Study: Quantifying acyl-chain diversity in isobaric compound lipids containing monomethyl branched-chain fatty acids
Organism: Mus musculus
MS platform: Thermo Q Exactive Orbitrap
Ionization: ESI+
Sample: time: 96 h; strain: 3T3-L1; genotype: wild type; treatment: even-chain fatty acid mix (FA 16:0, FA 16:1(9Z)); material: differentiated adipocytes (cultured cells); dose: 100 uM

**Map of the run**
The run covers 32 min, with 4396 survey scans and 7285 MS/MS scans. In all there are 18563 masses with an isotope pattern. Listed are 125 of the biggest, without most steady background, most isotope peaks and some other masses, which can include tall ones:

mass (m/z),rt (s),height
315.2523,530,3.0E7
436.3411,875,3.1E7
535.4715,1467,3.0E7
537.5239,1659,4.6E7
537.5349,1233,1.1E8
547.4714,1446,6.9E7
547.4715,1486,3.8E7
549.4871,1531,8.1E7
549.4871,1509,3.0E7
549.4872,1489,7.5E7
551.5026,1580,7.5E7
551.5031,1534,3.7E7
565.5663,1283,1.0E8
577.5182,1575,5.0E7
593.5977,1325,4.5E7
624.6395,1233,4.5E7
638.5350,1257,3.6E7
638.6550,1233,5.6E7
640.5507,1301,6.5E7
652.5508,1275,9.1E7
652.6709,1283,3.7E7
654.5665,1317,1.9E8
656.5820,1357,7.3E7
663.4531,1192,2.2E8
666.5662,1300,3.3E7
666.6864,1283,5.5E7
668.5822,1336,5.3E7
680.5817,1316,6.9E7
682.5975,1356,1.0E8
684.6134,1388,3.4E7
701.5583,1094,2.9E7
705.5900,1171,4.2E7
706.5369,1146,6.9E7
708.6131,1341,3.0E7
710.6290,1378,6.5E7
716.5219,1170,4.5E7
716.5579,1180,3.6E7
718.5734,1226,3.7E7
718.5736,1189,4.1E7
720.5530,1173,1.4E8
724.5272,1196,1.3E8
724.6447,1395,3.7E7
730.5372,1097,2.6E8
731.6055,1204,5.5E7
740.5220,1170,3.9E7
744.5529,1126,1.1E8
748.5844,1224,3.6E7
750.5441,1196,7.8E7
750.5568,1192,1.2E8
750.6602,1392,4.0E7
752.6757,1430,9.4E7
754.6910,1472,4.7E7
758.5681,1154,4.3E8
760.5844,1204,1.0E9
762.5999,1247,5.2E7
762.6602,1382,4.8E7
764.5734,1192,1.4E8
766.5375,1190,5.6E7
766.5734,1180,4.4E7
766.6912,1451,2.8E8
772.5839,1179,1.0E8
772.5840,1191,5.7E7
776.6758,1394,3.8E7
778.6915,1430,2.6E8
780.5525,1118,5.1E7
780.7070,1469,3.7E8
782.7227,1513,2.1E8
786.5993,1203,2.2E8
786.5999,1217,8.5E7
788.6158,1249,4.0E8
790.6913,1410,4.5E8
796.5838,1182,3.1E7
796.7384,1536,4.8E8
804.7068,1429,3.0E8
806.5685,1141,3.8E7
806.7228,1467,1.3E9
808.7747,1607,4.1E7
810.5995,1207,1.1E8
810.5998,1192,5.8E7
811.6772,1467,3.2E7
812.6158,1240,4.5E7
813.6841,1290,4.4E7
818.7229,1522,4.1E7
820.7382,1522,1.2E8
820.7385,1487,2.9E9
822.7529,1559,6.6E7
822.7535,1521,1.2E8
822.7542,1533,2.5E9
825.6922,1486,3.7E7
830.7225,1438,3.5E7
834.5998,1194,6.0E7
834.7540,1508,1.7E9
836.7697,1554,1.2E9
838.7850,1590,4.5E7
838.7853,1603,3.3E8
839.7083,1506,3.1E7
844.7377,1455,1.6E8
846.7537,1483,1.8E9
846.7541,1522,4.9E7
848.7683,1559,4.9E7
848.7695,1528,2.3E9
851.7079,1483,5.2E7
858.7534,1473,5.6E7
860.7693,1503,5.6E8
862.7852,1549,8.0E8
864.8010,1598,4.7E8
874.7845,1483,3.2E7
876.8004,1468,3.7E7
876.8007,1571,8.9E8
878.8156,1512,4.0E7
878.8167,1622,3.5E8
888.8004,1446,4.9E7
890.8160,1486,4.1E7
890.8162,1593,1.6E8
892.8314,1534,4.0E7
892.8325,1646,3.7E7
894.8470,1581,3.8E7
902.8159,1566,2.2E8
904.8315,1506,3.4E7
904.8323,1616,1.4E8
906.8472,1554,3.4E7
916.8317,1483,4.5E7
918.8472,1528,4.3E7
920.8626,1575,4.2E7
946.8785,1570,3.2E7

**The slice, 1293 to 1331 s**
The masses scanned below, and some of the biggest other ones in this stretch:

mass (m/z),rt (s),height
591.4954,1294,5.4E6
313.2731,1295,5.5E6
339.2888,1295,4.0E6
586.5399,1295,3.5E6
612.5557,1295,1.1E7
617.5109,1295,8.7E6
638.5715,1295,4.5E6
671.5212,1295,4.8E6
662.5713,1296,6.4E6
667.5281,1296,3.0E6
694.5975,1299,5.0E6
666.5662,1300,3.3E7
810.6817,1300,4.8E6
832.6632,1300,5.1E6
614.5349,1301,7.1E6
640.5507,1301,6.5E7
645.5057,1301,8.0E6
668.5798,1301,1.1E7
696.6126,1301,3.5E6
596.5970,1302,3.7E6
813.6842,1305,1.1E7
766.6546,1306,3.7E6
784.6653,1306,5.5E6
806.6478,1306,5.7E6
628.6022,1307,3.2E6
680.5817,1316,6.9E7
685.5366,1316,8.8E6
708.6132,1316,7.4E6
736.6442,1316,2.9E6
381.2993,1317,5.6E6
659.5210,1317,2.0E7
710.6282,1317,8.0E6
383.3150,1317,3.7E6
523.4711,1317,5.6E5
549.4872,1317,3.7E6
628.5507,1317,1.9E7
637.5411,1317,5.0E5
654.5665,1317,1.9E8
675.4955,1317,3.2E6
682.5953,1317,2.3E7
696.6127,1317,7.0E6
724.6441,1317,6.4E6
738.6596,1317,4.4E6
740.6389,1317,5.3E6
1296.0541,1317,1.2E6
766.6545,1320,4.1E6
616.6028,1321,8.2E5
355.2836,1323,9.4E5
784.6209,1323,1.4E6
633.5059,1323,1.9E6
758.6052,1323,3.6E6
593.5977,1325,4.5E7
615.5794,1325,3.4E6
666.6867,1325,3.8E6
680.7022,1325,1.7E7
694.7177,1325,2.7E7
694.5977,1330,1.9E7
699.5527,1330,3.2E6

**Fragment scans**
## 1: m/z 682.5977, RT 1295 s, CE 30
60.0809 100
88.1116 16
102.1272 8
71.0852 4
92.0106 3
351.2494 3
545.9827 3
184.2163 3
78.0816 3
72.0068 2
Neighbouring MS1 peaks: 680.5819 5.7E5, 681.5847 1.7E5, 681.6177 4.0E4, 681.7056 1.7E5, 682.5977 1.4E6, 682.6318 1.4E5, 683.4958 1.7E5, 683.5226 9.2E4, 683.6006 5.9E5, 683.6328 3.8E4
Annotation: Precursor ion composition C41H80NO6+; no structure assigned.

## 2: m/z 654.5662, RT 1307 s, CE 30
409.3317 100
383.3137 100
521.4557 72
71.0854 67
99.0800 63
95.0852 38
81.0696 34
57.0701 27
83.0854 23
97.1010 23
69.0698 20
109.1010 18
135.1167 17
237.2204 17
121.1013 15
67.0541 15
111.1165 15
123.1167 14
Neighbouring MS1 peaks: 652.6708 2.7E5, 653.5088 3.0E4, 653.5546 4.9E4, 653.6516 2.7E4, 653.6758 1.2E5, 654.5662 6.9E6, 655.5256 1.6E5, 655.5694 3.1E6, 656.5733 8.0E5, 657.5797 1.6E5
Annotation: Lipid: TG 36:1 (C39H72O6, [M+NH4]+).
Annotated peaks: 57.0701 C4H9+; 67.0541 C5H7+; 69.0698 C5H9+; 71.0854 C5H11+; 81.0696 C6H9+; 83.0854 C6H11+; 95.0852 C7H11+; 97.1010 C7H13+; 99.0800 C6H11O+; 109.1010 C8H13+; 111.1165 C8H15+; 121.1013 C9H13+; 123.1167 C9H15+; 135.1167 C10H15+; 237.2204 C16H29O+; 383.3137 C23H43O4+; 521.4557 C33H61O4+

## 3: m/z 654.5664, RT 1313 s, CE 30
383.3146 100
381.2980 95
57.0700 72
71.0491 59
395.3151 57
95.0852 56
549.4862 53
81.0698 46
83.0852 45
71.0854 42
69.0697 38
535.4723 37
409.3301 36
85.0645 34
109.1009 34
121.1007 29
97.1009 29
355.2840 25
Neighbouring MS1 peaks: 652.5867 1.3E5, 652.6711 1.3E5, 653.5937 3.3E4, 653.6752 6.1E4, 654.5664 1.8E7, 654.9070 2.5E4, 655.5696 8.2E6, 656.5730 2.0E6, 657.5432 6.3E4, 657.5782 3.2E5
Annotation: Lipid: TG 36:1 (C39H72O6, [M+NH4]+).
Annotated peaks: 57.0700 C4H9+; 69.0697 C5H9+; 71.0491 C4H7O+; 71.0854 C5H11+; 81.0698 C6H9+; 83.0852 C6H11+; 85.0645 C5H9O+; 95.0852 C7H11+; 97.1009 C7H13+; 109.1009 C8H13+; 121.1007 C9H13+; 355.2840 C21H39O4+; 381.2980 C23H41O4+; 383.3146 C23H43O4+; 395.3151 C24H43O4+; 409.3301 C25H45O4+; 535.4723 C34H63O4+; 549.4862 C35H65O4+

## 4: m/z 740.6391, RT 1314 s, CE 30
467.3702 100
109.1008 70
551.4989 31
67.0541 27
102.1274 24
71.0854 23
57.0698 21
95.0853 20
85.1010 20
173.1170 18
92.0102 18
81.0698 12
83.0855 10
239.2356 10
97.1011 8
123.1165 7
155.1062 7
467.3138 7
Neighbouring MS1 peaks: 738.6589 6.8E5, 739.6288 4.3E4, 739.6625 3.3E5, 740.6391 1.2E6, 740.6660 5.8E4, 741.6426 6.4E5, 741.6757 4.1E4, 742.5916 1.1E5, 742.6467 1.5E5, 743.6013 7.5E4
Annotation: The ion is C44H86NO7+. Confidence 0.98. Class: Glycerolipids.
Annotated peaks: 57.0698 C4H9+; 67.0541 C5H7+; 71.0854 C5H11+; 81.0698 C6H9+; 83.0855 C6H11+; 85.1010 C6H13+; 95.0853 C7H11+; 97.1011 C7H13+; 109.1008 C8H13+; 123.1165 C9H15+; 155.1062 C9H15O2+; 173.1170 C9H17O3+; 239.2356 C16H31O+; 467.3702 C28H51O5+

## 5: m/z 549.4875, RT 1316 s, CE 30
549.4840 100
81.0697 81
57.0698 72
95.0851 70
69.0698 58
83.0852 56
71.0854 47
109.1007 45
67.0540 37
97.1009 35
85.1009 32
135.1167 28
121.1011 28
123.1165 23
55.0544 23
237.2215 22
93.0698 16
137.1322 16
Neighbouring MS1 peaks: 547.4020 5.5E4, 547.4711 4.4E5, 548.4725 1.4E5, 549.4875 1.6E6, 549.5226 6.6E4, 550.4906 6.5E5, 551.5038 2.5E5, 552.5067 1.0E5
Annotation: C35H65O4+; most likely C35H66O5 as [M+H-H2O]+. No structure assigned. Confidence 0.97. Class: Glycerolipids.
Annotated peaks: 55.0544 C4H7+; 57.0698 C4H9+; 67.0540 C5H7+; 69.0698 C5H9+; 71.0854 C5H11+; 81.0697 C6H9+; 83.0852 C6H11+; 85.1009 C6H13+; 93.0698 C7H9+; 95.0851 C7H11+; 97.1009 C7H13+; 109.1007 C8H13+; 121.1011 C9H13+; 123.1165 C9H15+; 135.1167 C10H15+; 137.1322 C10H17+; 237.2215 C16H29O+; 549.4840 C35H65O4+ (precursor)

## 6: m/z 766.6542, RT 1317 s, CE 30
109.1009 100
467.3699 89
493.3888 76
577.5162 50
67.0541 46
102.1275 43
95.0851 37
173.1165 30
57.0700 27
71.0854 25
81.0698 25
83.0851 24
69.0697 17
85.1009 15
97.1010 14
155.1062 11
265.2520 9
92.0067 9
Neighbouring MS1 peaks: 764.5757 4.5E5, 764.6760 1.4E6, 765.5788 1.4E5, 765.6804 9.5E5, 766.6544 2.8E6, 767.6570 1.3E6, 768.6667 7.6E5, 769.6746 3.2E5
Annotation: The ion is C46H88NO7+. Confidence 1.00.
Annotated peaks: 57.0700 C4H9+; 67.0541 C5H7+; 69.0697 C5H9+; 71.0854 C5H11+; 81.0698 C6H9+; 83.0851 C6H11+; 85.1009 C6H13+; 95.0851 C7H11+; 97.1010 C7H13+; 109.1009 C8H13+; 155.1062 C9H15O2+; 173.1165 C9H17O3+; 265.2520 C18H33O+; 493.3888 C30H53O5+; 577.5162 C37H69O4+

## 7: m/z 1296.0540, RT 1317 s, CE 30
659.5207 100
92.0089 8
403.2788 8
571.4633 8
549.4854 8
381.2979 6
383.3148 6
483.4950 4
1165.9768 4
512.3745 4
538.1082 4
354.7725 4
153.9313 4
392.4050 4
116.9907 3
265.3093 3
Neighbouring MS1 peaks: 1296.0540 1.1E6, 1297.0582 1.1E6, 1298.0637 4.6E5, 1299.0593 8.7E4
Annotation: Elutes with scan 2, and the two masses fit one molecule, C39H72O6, as [M+NH4]+ there and [2M+Na]+ here. So this ion is probably C78H144NaO12+.

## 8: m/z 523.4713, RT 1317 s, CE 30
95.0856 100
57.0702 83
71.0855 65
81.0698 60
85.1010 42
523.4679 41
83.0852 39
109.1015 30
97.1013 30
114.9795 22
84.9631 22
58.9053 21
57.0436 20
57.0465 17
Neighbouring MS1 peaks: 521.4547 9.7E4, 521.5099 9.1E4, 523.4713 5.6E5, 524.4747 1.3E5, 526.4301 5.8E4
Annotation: The ion is C33H63O4+. Confidence 1.00. Class: Glycerolipids.
Annotated peaks: 57.0702 C4H9+; 71.0855 C5H11+; 81.0698 C6H9+; 83.0852 C6H11+; 85.1010 C6H13+; 95.0856 C7H11+; 97.1013 C7H13+; 109.1015 C8H13+; 523.4679 C33H63O4+ (precursor)

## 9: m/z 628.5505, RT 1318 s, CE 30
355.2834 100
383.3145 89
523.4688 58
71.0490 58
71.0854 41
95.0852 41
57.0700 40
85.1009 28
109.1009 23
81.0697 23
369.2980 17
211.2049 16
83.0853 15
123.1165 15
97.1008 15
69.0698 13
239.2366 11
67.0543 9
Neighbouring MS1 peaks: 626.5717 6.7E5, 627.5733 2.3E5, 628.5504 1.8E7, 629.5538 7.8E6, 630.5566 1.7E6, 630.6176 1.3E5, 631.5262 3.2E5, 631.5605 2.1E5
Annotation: C37H74NO6+; most likely C37H70O6 as [M+NH4]+. No structure assigned. Confidence 0.99. Class: Glycerolipids.
Annotated peaks: 57.0700 C4H9+; 67.0543 C5H7+; 69.0698 C5H9+; 71.0490 C4H7O+; 71.0854 C5H11+; 81.0697 C6H9+; 83.0853 C6H11+; 85.1009 C6H13+; 95.0852 C7H11+; 97.1008 C7H13+; 109.1009 C8H13+; 123.1165 C9H15+; 211.2049 C14H27O+; 239.2366 C16H31O+; 355.2834 C21H39O4+; 369.2980 C22H41O4+; 383.3145 C23H43O4+

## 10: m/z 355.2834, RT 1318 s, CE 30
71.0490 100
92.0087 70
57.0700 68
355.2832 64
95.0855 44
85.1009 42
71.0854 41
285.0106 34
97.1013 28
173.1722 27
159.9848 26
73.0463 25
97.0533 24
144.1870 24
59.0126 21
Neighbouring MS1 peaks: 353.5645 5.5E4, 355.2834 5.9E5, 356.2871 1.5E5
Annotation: Best ion formula, uncertain: C21H39O4+. Confidence 0.65.
Annotated peaks: 57.0700 C4H9+; 59.0126 C2H3O2+; 71.0490 C4H7O+; 71.0854 C5H11+; 85.1009 C6H13+; 95.0855 C7H11+; 97.1013 C7H13+; 355.2832 C21H39O4+ (precursor)

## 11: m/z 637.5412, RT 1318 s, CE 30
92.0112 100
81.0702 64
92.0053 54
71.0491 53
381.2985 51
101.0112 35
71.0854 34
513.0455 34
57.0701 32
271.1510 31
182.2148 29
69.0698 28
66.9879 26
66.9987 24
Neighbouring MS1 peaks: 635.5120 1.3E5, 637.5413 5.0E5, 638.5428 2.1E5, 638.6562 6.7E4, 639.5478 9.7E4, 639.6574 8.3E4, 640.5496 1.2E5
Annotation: Appears at about the same time as scan 2, and together they fit one molecule, C39H72O6, as [M+NH4]+ there and [M+H]+ here. Without that clue: By mass alone: 81.0702 C6H9+, 71.0854 C5H11+, 71.0491 C4H7O+, 69.0698 C5H9+, 57.0701 C4H9+.

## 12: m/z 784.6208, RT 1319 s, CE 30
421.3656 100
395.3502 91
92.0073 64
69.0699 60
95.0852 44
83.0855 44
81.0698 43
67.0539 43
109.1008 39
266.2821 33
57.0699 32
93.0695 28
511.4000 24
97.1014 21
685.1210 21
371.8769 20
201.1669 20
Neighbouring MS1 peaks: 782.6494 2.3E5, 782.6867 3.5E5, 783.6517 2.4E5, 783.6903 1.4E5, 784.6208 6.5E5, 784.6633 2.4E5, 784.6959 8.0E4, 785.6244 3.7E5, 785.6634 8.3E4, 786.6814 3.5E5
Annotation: Lipid PE O-40:3 (C45H86NO7P, [M+H]+); chains and positions are not fixed. Confidence 0.90.
Annotated peaks: 57.0699 C4H9+; 67.0539 C5H7+; 69.0699 C5H9+; 81.0698 C6H9+; 83.0855 C6H11+; 93.0695 C7H9+; 95.0852 C7H11+; 97.1014 C7H13+; 109.1008 C8H13+; 395.3502 C25H47O3+; 421.3656 C27H49O3+

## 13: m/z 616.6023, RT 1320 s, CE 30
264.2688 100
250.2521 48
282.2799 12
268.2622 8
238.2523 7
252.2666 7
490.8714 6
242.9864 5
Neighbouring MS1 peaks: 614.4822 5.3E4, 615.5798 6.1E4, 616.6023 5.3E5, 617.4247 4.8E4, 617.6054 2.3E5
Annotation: Cer 41:2;O2, C41H79NO3, [M+H-H2O]+; ceramide by its class-specific fragments. Only the total of carbons and double bonds is known.
Annotated peaks: 238.2523 C16H32N+; 250.2521 C17H32N+; 264.2688 C18H34N+; 268.2622 C17H34NO+

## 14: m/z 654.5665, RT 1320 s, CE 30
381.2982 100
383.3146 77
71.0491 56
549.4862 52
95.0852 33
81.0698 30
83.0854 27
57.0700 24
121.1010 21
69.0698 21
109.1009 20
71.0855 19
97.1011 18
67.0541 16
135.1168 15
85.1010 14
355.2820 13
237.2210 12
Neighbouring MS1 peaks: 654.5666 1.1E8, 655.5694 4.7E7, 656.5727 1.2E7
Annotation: C39H76NO6+; most likely C39H72O6 as [M+NH4]+. No structure assigned. Confidence 0.97. Class: Glycerolipids.
Annotated peaks: 57.0700 C4H9+; 67.0541 C5H7+; 69.0698 C5H9+; 71.0491 C4H7O+; 71.0855 C5H11+; 81.0698 C6H9+; 83.0854 C6H11+; 85.1010 C6H13+; 95.0852 C7H11+; 97.1011 C7H13+; 109.1009 C8H13+; 121.1010 C9H13+; 135.1168 C10H15+; 237.2210 C16H29O+; 381.2982 C23H41O4+; 383.3146 C23H43O4+; 549.4862 C35H65O4+

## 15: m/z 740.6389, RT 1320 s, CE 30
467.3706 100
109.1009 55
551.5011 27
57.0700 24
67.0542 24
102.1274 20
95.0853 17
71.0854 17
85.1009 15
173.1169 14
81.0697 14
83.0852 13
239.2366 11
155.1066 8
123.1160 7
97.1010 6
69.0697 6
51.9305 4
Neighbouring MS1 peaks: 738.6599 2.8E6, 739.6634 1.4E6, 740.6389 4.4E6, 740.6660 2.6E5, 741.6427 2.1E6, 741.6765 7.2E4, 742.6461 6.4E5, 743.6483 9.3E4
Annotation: Best ion formula, uncertain: C44H86NO7+.
Annotated peaks: 57.0700 C4H9+; 67.0542 C5H7+; 69.0697 C5H9+; 71.0854 C5H11+; 81.0697 C6H9+; 83.0852 C6H11+; 85.1009 C6H13+; 95.0853 C7H11+; 97.1010 C7H13+; 109.1009 C8H13+; 123.1160 C9H15+; 155.1066 C9H15O2+; 173.1169 C9H17O3+; 239.2366 C16H31O+; 467.3706 C28H51O5+; 551.5011 C35H67O4+

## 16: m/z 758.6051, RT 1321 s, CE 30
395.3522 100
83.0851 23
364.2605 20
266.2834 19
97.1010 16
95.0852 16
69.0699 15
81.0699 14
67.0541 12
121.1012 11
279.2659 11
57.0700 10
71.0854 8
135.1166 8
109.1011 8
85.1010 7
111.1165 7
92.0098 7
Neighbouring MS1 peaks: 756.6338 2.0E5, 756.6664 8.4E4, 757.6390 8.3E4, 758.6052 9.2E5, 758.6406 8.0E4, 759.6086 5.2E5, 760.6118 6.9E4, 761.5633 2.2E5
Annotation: C43H85NO7P+; most likely C43H84NO7P as [M+H]+. No structure assigned. Confidence 0.98.
Annotated peaks: 57.0700 C4H9+; 67.0541 C5H7+; 69.0699 C5H9+; 71.0854 C5H11+; 81.0699 C6H9+; 83.0851 C6H11+; 85.1010 C6H13+; 95.0852 C7H11+; 97.1010 C7H13+; 109.1011 C8H13+; 111.1165 C8H15+; 121.1012 C9H13+; 135.1166 C10H15+; 266.2834 C18H36N+; 364.2605 C18H39NO4P+; 395.3522 C25H47O3+

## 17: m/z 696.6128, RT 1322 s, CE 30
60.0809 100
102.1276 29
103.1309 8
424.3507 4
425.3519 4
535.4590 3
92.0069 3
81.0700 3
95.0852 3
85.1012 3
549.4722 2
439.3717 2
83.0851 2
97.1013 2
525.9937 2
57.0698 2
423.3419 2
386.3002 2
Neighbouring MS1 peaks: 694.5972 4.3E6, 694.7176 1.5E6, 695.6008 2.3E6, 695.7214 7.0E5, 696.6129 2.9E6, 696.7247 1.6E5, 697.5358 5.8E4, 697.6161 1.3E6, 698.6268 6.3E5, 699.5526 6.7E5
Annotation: Best ion formula, uncertain: C42H82NO6+. This scan alone may not settle the call. Confidence 0.86.

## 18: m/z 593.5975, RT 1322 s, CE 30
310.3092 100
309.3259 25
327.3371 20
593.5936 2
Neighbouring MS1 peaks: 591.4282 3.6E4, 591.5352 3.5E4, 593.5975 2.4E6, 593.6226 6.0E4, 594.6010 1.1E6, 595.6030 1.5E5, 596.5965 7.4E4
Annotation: Likely CCCCCCCCCCCCCCCCCC(=O)NCCNC(=O)CCCCCCCCCCCCCCCCC or a close isomer (C38H76N2O2, [M+H]+). Confidence 0.75.
Annotated peaks: 309.3259 C20H41N2+; 310.3092 C20H40NO+; 327.3371 C20H43N2O+; 593.5936 C38H77N2O2+ (precursor)

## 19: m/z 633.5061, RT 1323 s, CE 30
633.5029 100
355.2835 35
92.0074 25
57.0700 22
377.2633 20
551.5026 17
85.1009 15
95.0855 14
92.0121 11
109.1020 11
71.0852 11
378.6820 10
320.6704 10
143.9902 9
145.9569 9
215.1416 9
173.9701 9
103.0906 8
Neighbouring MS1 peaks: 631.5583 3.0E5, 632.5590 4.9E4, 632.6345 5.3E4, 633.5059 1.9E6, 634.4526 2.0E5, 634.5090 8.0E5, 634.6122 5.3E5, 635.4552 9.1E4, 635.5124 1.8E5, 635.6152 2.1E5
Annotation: The ion is C37H70NaO6+. This scan alone may not settle the call.

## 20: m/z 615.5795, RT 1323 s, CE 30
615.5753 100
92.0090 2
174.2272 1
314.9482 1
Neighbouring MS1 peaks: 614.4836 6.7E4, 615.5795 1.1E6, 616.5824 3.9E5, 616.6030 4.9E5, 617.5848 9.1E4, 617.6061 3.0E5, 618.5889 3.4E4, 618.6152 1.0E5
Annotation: Comes out with scan 18, and together they fit one molecule, C38H76N2O2, as [M+H]+ there and [M+Na]+ here. That would make the ion C38H76N2NaO2+.

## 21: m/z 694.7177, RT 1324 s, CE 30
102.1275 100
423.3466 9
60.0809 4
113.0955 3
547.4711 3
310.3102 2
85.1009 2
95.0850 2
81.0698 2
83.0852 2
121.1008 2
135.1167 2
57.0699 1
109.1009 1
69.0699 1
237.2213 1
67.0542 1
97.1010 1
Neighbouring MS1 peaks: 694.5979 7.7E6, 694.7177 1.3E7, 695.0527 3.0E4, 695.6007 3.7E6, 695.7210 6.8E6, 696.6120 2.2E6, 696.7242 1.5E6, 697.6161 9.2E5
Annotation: Candidate ion formulas, none certain: C44H92N3O2+, score 0.70. If C44H92N3O2+: fragment formulas: 102.1275 C6H16N+, 60.0809 C3H10N+.

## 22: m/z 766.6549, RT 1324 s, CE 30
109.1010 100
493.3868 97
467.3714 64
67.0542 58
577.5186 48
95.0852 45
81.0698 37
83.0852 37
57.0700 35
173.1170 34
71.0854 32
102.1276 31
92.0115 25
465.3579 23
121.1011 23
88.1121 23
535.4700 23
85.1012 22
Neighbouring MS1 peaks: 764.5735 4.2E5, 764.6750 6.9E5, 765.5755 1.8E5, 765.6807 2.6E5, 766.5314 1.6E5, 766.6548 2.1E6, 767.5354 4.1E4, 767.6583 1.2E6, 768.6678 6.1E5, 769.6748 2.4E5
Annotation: The ion is C46H88NO7+. Confidence 0.96. Class: Glycerolipids.
Annotated peaks: 57.0700 C4H9+; 67.0542 C5H7+; 71.0854 C5H11+; 81.0698 C6H9+; 83.0852 C6H11+; 85.1012 C6H13+; 95.0852 C7H11+; 109.1010 C8H13+; 121.1011 C9H13+; 173.1170 C9H17O3+; 465.3579 C28H49O5+; 467.3714 C28H51O5+; 493.3868 C30H53O5+; 535.4700 C34H63O4+; 577.5186 C37H69O4+

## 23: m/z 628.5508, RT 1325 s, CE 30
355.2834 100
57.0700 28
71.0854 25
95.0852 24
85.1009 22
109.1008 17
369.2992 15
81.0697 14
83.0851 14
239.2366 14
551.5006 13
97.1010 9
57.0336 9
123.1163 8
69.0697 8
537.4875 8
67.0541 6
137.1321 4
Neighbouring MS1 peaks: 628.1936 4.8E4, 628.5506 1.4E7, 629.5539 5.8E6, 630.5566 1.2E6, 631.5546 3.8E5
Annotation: C37H74NO6+; most likely C37H70O6 as [M+NH4]+. No structure assigned. Confidence 0.95. Class: Glycerolipids.
Annotated peaks: 57.0336 C3H5O+; 57.0700 C4H9+; 67.0541 C5H7+; 69.0697 C5H9+; 71.0854 C5H11+; 81.0697 C6H9+; 83.0851 C6H11+; 85.1009 C6H13+; 95.0852 C7H11+; 97.1010 C7H13+; 109.1008 C8H13+; 123.1163 C9H15+; 137.1321 C10H17+; 239.2366 C16H31O+; 355.2834 C21H39O4+; 369.2992 C22H41O4+; 537.4875 C34H65O4+ (C3H9NO2 lost); 551.5006 C35H67O4+ (C2H7NO2 lost)

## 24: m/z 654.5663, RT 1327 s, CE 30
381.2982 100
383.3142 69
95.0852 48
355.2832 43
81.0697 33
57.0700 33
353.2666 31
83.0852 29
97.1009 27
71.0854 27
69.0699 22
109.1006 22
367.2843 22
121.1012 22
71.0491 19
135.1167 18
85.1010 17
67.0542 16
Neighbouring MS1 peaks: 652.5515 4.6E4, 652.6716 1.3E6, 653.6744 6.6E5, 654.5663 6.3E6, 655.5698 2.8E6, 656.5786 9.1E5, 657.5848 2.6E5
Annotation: C39H76NO6+; most likely C39H72O6 as [M+NH4]+. No structure assigned. Confidence 0.94. Class: Glycerolipids.
Annotated peaks: 57.0700 C4H9+; 67.0542 C5H7+; 69.0699 C5H9+; 71.0491 C4H7O+; 71.0854 C5H11+; 81.0697 C6H9+; 83.0852 C6H11+; 85.1010 C6H13+; 95.0852 C7H11+; 97.1009 C7H13+; 109.1006 C8H13+; 121.1012 C9H13+; 135.1167 C10H15+; 353.2666 C21H37O4+; 355.2832 C21H39O4+; 367.2843 C22H39O4+; 381.2982 C23H41O4+; 383.3142 C23H43O4+

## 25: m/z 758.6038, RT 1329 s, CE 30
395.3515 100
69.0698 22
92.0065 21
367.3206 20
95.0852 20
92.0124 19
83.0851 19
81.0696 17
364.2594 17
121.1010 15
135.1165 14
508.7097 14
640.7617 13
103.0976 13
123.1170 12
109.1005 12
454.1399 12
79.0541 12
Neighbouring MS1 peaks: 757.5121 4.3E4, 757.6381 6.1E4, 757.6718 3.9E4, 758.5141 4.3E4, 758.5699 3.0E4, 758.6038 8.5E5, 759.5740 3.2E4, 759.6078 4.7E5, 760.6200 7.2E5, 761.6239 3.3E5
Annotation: C43H85NO7P+; most likely C43H84NO7P as [M+H]+. No structure assigned. Confidence 0.94. Class: Glycerophospholipids.
Annotated peaks: 69.0698 C5H9+; 79.0541 C6H7+; 81.0696 C6H9+; 83.0851 C6H11+; 95.0852 C7H11+; 109.1005 C8H13+; 121.1010 C9H13+; 123.1170 C9H15+; 135.1165 C10H15+; 364.2594 C18H39NO4P+; 367.3206 C23H43O3+; 395.3515 C25H47O3+

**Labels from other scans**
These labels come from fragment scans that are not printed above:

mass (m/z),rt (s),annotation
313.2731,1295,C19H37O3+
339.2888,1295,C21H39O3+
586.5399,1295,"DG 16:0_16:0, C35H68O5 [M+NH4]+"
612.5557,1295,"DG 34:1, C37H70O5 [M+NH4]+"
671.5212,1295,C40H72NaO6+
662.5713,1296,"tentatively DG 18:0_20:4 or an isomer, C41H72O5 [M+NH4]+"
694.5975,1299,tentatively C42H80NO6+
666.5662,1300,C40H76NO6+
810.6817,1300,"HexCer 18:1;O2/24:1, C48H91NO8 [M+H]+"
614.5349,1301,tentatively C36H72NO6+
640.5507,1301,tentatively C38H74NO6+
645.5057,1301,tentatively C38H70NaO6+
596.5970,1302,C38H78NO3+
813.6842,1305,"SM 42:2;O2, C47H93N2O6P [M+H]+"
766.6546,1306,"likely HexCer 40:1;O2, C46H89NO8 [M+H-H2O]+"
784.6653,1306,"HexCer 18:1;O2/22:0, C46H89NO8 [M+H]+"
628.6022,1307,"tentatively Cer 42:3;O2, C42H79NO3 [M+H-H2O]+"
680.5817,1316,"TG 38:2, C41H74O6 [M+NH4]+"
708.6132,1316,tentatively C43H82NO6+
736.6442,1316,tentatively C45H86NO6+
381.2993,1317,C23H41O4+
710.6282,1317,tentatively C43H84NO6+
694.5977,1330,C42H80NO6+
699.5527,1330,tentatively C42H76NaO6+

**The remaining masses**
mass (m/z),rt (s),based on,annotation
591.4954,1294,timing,probably [M+Na]+ of the molecule that gives 586.5399 (DG 16:0_16:0)
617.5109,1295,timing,probably [M+Na]+ of the molecule that gives 612.5557 (DG 34:1)
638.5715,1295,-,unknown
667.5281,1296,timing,probably [M+Na]+ of the molecule that gives 662.5713 (tentatively DG 18:0_20:4 or an isomer)
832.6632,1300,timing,probably [M+Na]+ of the molecule that gives 810.6817 (HexCer 18:1;O2/24:1)
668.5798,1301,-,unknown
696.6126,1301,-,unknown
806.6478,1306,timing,probably [M+Na]+ of the molecule that gives 784.6653 (HexCer 18:1;O2/22:0)
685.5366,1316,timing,probably [M+Na]+ of the molecule that gives 680.5817 (TG 38:2)
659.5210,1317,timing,probably [M+Na]+ of the molecule that gives 654.5665 (TG 36:1)
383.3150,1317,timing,probably an in-source fragment of the molecule that gives 654.5665 (TG 36:1)
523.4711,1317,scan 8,C33H63O4+
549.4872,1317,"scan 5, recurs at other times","probably C35H66O5 [M+H-H2O]+ (perhaps background, or a peak's tail)"
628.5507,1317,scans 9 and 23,probably C37H70O6 [M+NH4]+
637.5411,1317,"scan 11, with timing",probably [M+H]+ of the molecule that gives 654.5665 (TG 36:1)
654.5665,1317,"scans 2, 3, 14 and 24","TG 36:1, C39H72O6 [M+NH4]+"
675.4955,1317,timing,probably [M+K]+ of the molecule that gives 654.5665 (TG 36:1)
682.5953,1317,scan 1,C41H80NO6+
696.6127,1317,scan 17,tentatively C42H82NO6+
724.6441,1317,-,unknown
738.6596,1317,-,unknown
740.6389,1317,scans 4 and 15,C44H86NO7+
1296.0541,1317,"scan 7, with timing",probably [2M+Na]+ of the molecule that gives 654.5665 (TG 36:1)
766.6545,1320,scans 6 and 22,C46H88NO7+
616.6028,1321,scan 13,"Cer 41:2;O2, C41H79NO3 [M+H-H2O]+"
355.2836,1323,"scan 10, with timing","C21H39O4+, probably an in-source fragment of the molecule that gives 633.5059 (C37H70NaO6+)"
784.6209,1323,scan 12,"PE O-40:3, C45H86NO7P [M+H]+"
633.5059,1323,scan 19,probably C37H70NaO6+
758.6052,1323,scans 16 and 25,probably C43H84NO7P [M+H]+
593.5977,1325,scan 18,"likely CCCCCCCCCCCCCCCCCC(=O)NCCNC(=O)CCCCCCCCCCCCCCCCC or an isomer, C38H76N2O2 [M+H]+, usually a lab contaminant"
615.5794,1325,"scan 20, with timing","probably [M+Na]+ of the molecule that gives 593.5977 (C38H76N2O2), usually a lab contaminant"
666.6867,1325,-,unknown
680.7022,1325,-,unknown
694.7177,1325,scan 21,unknown

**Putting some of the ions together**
- At 1295 s, 2 masses probably come from one molecule, DG 34:1 (C37H70O5): 612.5557 [M+NH4]+ and 617.5109 [M+Na]+.
- At 1295 s, 2 masses probably come from one molecule, DG 16:0_16:0 (C35H68O5): 586.5399 [M+NH4]+ and 591.4954 [M+Na]+.
- At 1296 s, 2 masses probably come from one molecule, tentatively DG 18:0_20:4 or an isomer (C41H72O5): 662.5713 [M+NH4]+ and 667.5281 [M+Na]+.
- At 1300 s, 2 masses probably come from one molecule, HexCer 18:1;O2/24:1 (C48H91NO8): 810.6817 [M+H]+ and 832.6632 [M+Na]+.
- At 1306 s, 2 masses probably come from one molecule, HexCer 18:1;O2/22:0 (C46H89NO8): 784.6653 [M+H]+ and 806.6478 [M+Na]+.
- At 1316 s, 2 masses probably come from one molecule, TG 38:2 (C41H74O6): 680.5817 [M+NH4]+ and 685.5366 [M+Na]+.
- At 1317 s, 6 masses probably come from one molecule, TG 36:1 (C39H72O6): 654.5665 [M+NH4]+, 637.5411 [M+H]+, 659.5210 [M+Na]+, 675.4955 [M+K]+, 1296.0541 [2M+Na]+ and 383.3150 fragment.
- At 1325 s, 2 masses probably come from one molecule, likely CCCCCCCCCCCCCCCCCC(=O)NCCNC(=O)CCCCCCCCCCCCCCCCC or an isomer (C38H76N2O2), usually a lab contaminant: 593.5977 [M+H]+ and 615.5794 [M+Na]+.